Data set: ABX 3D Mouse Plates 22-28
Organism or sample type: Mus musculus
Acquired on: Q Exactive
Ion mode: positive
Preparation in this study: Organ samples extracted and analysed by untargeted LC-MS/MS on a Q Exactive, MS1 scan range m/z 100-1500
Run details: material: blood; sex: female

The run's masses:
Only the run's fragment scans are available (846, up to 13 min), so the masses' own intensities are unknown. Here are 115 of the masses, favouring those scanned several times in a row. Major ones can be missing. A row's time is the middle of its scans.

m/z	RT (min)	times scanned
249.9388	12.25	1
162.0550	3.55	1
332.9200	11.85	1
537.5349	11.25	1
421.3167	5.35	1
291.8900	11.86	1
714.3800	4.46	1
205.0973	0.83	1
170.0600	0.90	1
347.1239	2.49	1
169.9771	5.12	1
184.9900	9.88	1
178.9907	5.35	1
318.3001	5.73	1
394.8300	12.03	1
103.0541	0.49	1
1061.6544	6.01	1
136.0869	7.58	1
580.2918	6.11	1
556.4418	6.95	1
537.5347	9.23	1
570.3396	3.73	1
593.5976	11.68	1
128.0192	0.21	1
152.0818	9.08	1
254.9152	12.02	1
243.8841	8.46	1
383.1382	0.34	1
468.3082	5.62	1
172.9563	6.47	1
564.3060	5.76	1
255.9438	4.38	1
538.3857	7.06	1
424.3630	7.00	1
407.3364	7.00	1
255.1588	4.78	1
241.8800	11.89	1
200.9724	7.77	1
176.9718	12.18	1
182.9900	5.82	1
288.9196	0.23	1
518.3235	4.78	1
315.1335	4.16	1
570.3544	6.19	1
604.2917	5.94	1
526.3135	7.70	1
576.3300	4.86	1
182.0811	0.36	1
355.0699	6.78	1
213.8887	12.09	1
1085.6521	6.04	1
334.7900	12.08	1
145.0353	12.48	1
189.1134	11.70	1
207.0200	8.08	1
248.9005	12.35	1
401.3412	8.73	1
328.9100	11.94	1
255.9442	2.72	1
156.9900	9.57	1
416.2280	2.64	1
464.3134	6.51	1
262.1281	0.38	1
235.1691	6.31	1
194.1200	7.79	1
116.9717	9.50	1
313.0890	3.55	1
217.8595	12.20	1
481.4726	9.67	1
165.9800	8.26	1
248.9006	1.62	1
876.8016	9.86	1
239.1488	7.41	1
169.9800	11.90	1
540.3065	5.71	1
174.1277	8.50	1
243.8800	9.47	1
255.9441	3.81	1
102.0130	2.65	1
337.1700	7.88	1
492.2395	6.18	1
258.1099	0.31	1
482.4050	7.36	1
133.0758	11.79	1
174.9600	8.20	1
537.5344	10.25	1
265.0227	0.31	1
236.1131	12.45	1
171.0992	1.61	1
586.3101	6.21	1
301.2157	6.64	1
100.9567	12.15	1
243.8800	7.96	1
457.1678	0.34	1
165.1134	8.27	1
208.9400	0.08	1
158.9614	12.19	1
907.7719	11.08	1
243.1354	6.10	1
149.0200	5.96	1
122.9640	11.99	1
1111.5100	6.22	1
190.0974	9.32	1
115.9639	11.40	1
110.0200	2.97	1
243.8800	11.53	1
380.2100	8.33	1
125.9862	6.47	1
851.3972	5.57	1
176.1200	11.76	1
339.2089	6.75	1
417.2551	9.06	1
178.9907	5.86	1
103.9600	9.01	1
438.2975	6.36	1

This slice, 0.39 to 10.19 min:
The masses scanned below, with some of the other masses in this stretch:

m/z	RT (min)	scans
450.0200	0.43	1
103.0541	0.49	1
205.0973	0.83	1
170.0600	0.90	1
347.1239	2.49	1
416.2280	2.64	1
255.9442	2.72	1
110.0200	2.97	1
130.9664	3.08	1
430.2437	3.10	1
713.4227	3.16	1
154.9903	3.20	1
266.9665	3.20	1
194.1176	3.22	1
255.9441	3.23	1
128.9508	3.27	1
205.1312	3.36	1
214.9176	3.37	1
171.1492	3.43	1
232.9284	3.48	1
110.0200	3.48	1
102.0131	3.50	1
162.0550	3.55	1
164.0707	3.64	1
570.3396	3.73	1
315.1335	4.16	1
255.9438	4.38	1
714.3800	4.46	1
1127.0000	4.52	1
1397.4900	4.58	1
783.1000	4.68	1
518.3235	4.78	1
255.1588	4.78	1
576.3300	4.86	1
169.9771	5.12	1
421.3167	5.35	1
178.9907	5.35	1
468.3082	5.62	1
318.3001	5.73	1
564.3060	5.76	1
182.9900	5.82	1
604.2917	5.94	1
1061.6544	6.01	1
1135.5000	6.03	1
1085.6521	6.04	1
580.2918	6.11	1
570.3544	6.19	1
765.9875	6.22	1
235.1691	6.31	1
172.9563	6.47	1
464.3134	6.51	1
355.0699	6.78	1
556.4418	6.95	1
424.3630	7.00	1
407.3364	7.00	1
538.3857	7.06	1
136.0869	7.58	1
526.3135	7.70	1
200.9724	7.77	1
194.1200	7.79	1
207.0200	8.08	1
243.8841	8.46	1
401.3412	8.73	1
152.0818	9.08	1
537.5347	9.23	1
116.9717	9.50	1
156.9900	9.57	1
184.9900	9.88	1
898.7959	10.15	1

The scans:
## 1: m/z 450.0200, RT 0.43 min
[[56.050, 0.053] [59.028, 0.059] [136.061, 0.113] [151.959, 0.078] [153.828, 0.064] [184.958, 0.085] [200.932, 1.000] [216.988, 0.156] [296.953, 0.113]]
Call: Assigned product ions: 216.988 C5H7NaO6P+, 136.061 C5H6N5+. Likely Adenosine 5'-diphosphate, Nc1ncnc2c1ncn2C1OC(COP(=O)(O)OP(=O)(O)O)C(O)C1O (C10H15N5O10P2, [M+Na]+).

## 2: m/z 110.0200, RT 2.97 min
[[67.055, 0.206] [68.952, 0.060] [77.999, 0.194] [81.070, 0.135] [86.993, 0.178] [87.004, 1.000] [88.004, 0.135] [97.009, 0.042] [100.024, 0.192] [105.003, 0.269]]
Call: Reads as inorganic or metal-containing ion. A better scan would help confirm this. Confidence 0.89.

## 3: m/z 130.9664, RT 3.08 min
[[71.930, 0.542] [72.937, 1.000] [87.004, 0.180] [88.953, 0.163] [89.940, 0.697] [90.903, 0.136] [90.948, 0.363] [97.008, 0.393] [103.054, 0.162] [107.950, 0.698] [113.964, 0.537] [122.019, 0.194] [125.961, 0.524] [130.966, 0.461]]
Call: Probably not a sample metabolite as such: iron adduct ion, FeC2H5NO2+. Confidence 0.97.

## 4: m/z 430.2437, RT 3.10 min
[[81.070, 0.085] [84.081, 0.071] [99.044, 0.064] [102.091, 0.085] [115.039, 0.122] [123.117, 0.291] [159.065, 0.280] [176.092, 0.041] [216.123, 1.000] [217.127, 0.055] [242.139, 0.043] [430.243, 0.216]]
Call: Fragment formulas: 216.123 C10H18NO4+, 123.117 C9H15+. Likely COC(=O)CCC(=O)OCCN1C(C)(C)CC(OC(=O)CCC(=O)OC)CC1(C)C (C21H35NO8, [M+H]+). Confidence 0.78.
Possible structures for C21H35NO8 [M+H]+ (probability): COC(=O)CCC(=O)OCCN1C(C)(C)CC(OC(=O)CCC(=O)OC)CC1(C)C: 78%; other: 22%

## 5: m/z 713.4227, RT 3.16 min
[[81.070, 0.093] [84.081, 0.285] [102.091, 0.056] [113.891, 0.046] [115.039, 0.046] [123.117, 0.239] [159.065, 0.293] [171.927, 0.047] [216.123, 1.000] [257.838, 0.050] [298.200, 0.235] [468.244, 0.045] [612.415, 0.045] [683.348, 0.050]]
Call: Fragments: 216.123 C10H18NO4+, 159.065 C7H11O4+, 123.117 C9H15+, 102.091 C5H12NO+, 84.081 C5H10N+, 81.070 C6H9+. Best ion formula, uncertain: C36H61N2O12+. Confidence 0.67.

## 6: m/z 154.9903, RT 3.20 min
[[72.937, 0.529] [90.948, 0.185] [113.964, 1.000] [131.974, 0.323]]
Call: Reads as inorganic or metal-containing ion. Confidence 0.80.

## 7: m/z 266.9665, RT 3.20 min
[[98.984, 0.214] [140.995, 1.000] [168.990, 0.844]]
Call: Assigned product ions: 168.990 C3H6O6P+, 140.995 C2H6O5P+, 98.984 H4O4P+. Likely 2,3-Bisphosphoglyceric acid, O=C(O)C(COP(=O)(O)O)OP(=O)(O)O (C3H8O10P2, [M+H]+). Confidence 0.77. Likely class: Organic phosphonic acids and derivatives.
Possible structures for C3H8O10P2 [M+H]+ (probability): 2,3-Bisphosphoglyceric acid, O=C(O)C(COP(=O)(O)O)OP(=O)(O)O: 77%; 1,3-Bisphosphoglyceric acid, O=C(OP(=O)(O)O)C(O)COP(=O)(O)O: 9%; (1,2-dihydroxy-3-oxo-3-phosphonooxypropyl)phosphonic acid, O=C(OP(=O)(O)O)C(O)C(O)P(=O)(O)O: 3%; other: 11%

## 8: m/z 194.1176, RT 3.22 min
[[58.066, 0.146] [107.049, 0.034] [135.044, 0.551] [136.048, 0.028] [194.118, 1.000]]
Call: Assigned ions: 135.044 C8H7O2+, 107.049 C7H7O+, 58.066 C3H8N+. Tentatively (4-carboxyphenyl)methyl-trimethylazanium, C[N+](C)(C)Cc1ccc(C(=O)O)cc1 (C11H16NO2, [M]+). Confidence 0.58.
Possible structures for C11H16NO2 [M]+ (probability): (4-carboxyphenyl)methyl-trimethylazanium, C[N+](C)(C)Cc1ccc(C(=O)O)cc1: 58%; (3-carboxyphenyl)methyl-trimethylazanium, C[N+](C)(C)Cc1cccc(C(=O)O)c1: 6%; other: 36%

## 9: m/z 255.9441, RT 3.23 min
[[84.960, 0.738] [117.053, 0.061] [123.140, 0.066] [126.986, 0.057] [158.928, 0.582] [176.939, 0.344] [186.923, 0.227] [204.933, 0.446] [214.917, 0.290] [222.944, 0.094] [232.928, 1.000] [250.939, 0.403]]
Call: Reads as inorganic or metal-containing ion. Confidence 0.80.

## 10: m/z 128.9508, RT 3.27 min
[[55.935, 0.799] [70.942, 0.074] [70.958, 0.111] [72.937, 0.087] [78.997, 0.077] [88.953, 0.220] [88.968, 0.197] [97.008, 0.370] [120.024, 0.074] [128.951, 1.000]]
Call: Reads as inorganic or metal-containing ion. Confidence 0.80.

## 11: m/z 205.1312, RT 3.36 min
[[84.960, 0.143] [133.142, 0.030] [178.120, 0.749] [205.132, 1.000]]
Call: Likely formula C10H18N2O ([M+Na]+, ion C10H18N2NaO+). A better scan would help confirm this. Confidence 0.92.

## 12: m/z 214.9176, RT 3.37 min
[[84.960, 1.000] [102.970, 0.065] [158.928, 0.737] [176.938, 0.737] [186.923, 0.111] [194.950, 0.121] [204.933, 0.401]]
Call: Reads as inorganic or metal-containing ion. Confidence 0.80.

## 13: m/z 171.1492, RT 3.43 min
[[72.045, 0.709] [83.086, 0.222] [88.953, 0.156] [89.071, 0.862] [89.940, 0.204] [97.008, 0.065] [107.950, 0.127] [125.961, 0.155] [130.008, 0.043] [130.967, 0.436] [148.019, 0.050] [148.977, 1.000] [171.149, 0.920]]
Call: Best ion formula, uncertain: C9H19N2O+.

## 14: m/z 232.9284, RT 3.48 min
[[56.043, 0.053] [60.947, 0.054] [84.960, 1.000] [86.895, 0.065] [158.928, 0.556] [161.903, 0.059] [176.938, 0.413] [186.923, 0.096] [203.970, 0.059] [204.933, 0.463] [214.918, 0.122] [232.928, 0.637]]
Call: Reads as inorganic or metal-containing ion. Confidence 0.80.

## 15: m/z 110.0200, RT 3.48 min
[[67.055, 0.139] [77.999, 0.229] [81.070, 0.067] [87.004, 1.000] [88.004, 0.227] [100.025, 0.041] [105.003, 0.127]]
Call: Reads as inorganic or metal-containing ion. A better scan would help confirm this. Confidence 0.89.

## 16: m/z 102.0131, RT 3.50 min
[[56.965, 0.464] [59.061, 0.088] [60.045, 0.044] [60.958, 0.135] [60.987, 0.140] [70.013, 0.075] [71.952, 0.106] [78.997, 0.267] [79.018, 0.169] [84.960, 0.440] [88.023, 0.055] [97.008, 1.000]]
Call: Reads as inorganic or metal-containing ion. Confidence 0.80.

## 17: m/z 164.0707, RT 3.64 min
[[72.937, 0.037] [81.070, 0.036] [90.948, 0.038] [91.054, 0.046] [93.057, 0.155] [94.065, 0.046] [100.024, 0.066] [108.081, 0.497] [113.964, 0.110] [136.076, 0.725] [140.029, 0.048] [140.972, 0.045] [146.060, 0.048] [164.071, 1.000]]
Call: Best ion formula, uncertain: C9H10NO2+. Confidence 0.90.

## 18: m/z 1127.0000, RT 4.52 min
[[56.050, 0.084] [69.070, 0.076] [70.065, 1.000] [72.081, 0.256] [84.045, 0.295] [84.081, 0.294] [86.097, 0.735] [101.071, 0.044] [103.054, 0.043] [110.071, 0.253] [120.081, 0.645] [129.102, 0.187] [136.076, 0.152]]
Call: Fragments with one fitting formula: 120.081 C8H10N+, 86.097 C5H12N+, 84.081 C5H10N+, 84.045 C4H6NO+, 70.065 C4H8N+. Possible markers: 120.081 (phenylalanine immonium), 86.097 (leucine or isoleucine immonium), 84.081 (lysine or pipecolate immonium).

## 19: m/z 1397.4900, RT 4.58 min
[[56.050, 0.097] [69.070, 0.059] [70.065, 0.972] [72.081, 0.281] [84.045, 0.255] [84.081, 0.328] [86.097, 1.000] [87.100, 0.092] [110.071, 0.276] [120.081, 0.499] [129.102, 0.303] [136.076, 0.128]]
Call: Fragments with one fitting formula: 129.102 C6H13N2O+, 120.081 C8H10N+, 86.097 C5H12N+, 84.081 C5H10N+, 70.065 C4H8N+. Possible markers: 120.081 (phenylalanine immonium), 86.097 (leucine or isoleucine immonium), 84.081 (lysine or pipecolate immonium).

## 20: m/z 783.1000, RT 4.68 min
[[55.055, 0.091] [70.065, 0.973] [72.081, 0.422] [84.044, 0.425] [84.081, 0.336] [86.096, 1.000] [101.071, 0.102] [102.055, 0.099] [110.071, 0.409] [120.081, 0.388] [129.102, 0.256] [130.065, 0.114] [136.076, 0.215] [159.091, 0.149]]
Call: Fragments with one fitting formula: 110.071 C5H8N3+, 86.096 C5H12N+, 84.044 C4H6NO+, 72.081 C4H10N+, 70.065 C4H8N+. Possible markers: 110.071 (histidine immonium), 86.096 (leucine or isoleucine immonium), 84.044 (glutamate or glutamine fragment).

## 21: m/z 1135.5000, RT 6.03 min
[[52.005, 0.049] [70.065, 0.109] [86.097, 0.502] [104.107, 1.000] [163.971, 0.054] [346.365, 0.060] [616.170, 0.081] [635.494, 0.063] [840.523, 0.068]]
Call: Fragments with one fitting formula: 104.107 C5H14NO+, 86.097 C5H12N+, 70.065 C4H8N+. Possible markers: 104.107 (choline), 86.097 (leucine or isoleucine immonium).

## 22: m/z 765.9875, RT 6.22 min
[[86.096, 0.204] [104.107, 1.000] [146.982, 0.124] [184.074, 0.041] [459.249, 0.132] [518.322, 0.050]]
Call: Fragments with one fitting formula: 104.107 C5H14NO+, 86.096 C5H12N+. Possible markers: 104.107 (choline).

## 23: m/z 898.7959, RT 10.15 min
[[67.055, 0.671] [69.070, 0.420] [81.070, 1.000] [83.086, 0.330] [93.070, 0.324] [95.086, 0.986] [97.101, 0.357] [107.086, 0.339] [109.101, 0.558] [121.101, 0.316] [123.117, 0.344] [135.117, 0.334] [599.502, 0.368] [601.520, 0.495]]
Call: Fragments with one fitting formula: 109.101 C8H13+, 95.086 C7H11+, 81.070 C6H9+, 69.070 C5H9+, 67.055 C5H7+.

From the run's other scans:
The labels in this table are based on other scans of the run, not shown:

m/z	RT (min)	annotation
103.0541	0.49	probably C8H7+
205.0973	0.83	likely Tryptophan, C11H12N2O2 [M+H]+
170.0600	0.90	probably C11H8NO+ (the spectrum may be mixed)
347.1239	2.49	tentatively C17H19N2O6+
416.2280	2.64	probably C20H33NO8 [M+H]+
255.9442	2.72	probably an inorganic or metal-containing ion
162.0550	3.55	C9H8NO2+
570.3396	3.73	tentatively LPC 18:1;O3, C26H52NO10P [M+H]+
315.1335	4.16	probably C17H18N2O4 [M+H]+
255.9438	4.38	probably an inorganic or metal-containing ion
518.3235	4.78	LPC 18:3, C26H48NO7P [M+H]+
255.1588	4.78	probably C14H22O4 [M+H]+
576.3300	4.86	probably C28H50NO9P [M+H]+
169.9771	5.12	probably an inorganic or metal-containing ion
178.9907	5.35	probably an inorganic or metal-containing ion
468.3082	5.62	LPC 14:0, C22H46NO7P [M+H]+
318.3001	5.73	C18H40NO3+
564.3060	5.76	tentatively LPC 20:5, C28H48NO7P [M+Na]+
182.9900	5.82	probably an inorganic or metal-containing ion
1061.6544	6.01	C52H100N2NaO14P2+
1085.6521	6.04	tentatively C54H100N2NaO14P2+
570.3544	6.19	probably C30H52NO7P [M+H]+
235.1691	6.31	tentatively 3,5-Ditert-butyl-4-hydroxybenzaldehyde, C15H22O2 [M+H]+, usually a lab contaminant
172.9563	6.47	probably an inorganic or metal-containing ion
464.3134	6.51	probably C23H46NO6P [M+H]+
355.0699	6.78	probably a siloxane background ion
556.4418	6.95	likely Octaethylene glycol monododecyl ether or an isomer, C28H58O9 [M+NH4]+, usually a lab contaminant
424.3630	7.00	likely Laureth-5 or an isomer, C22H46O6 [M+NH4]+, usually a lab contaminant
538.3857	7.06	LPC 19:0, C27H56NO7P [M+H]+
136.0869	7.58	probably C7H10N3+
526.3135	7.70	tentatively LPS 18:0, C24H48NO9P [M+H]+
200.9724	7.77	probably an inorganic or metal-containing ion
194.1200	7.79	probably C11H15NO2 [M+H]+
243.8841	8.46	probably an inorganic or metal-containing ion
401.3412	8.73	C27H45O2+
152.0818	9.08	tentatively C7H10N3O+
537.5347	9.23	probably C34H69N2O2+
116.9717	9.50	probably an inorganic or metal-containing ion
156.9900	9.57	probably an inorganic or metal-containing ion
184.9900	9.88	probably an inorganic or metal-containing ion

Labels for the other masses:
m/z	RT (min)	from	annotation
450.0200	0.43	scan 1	likely Adenosine 5'-diphosphate, C10H15N5O10P2 [M+Na]+
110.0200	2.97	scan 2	probably an inorganic or metal-containing ion
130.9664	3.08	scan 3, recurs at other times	probably an iron adduct ion (perhaps background, or a peak's tail)
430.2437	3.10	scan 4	likely COC(=O)CCC(=O)OCCN1C(C)(C)CC(OC(=O)CCC(=O)OC)CC1(C)C, C21H35NO8 [M+H]+, usually a lab contaminant
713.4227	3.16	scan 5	tentatively C36H61N2O12+
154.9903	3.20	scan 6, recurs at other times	probably an inorganic or metal-containing ion (perhaps background, or a peak's tail)
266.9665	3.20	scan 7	likely 2,3-Bisphosphoglyceric acid, C3H8O10P2 [M+H]+
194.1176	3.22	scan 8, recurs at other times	tentatively (4-carboxyphenyl)methyl-trimethylazanium, C11H16NO2 [M]+, usually a lab contaminant (perhaps background, or a peak's tail)
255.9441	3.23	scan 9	probably an inorganic or metal-containing ion
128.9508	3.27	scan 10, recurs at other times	probably an inorganic or metal-containing ion (perhaps background, or a peak's tail)
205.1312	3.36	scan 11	probably C10H18N2O [M+Na]+
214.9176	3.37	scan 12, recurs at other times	probably an inorganic or metal-containing ion (perhaps background, or a peak's tail)
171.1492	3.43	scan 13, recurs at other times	tentatively C9H19N2O+ (perhaps background, or a peak's tail)
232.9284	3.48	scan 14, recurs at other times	probably an inorganic or metal-containing ion (perhaps background, or a peak's tail)
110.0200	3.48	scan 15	probably an inorganic or metal-containing ion
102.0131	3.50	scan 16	probably an inorganic or metal-containing ion
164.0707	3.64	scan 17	tentatively C9H10NO2+
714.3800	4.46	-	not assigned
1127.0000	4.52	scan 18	not assigned
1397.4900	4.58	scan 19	not assigned
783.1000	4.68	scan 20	not assigned
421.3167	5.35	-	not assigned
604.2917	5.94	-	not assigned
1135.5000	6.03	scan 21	not assigned
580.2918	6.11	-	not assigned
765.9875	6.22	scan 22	not assigned
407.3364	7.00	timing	probably [M+H]+ of the molecule that gives 424.3630 (likely Laureth-5 or an isomer), usually a lab contaminant
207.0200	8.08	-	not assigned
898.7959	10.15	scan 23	not assigned

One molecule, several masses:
- At 7.00 min, 2 masses probably come from one molecule, likely Laureth-5 or an isomer (C22H46O6), usually a lab contaminant: 424.3630 [M+NH4]+ and 407.3364 [M+H]+.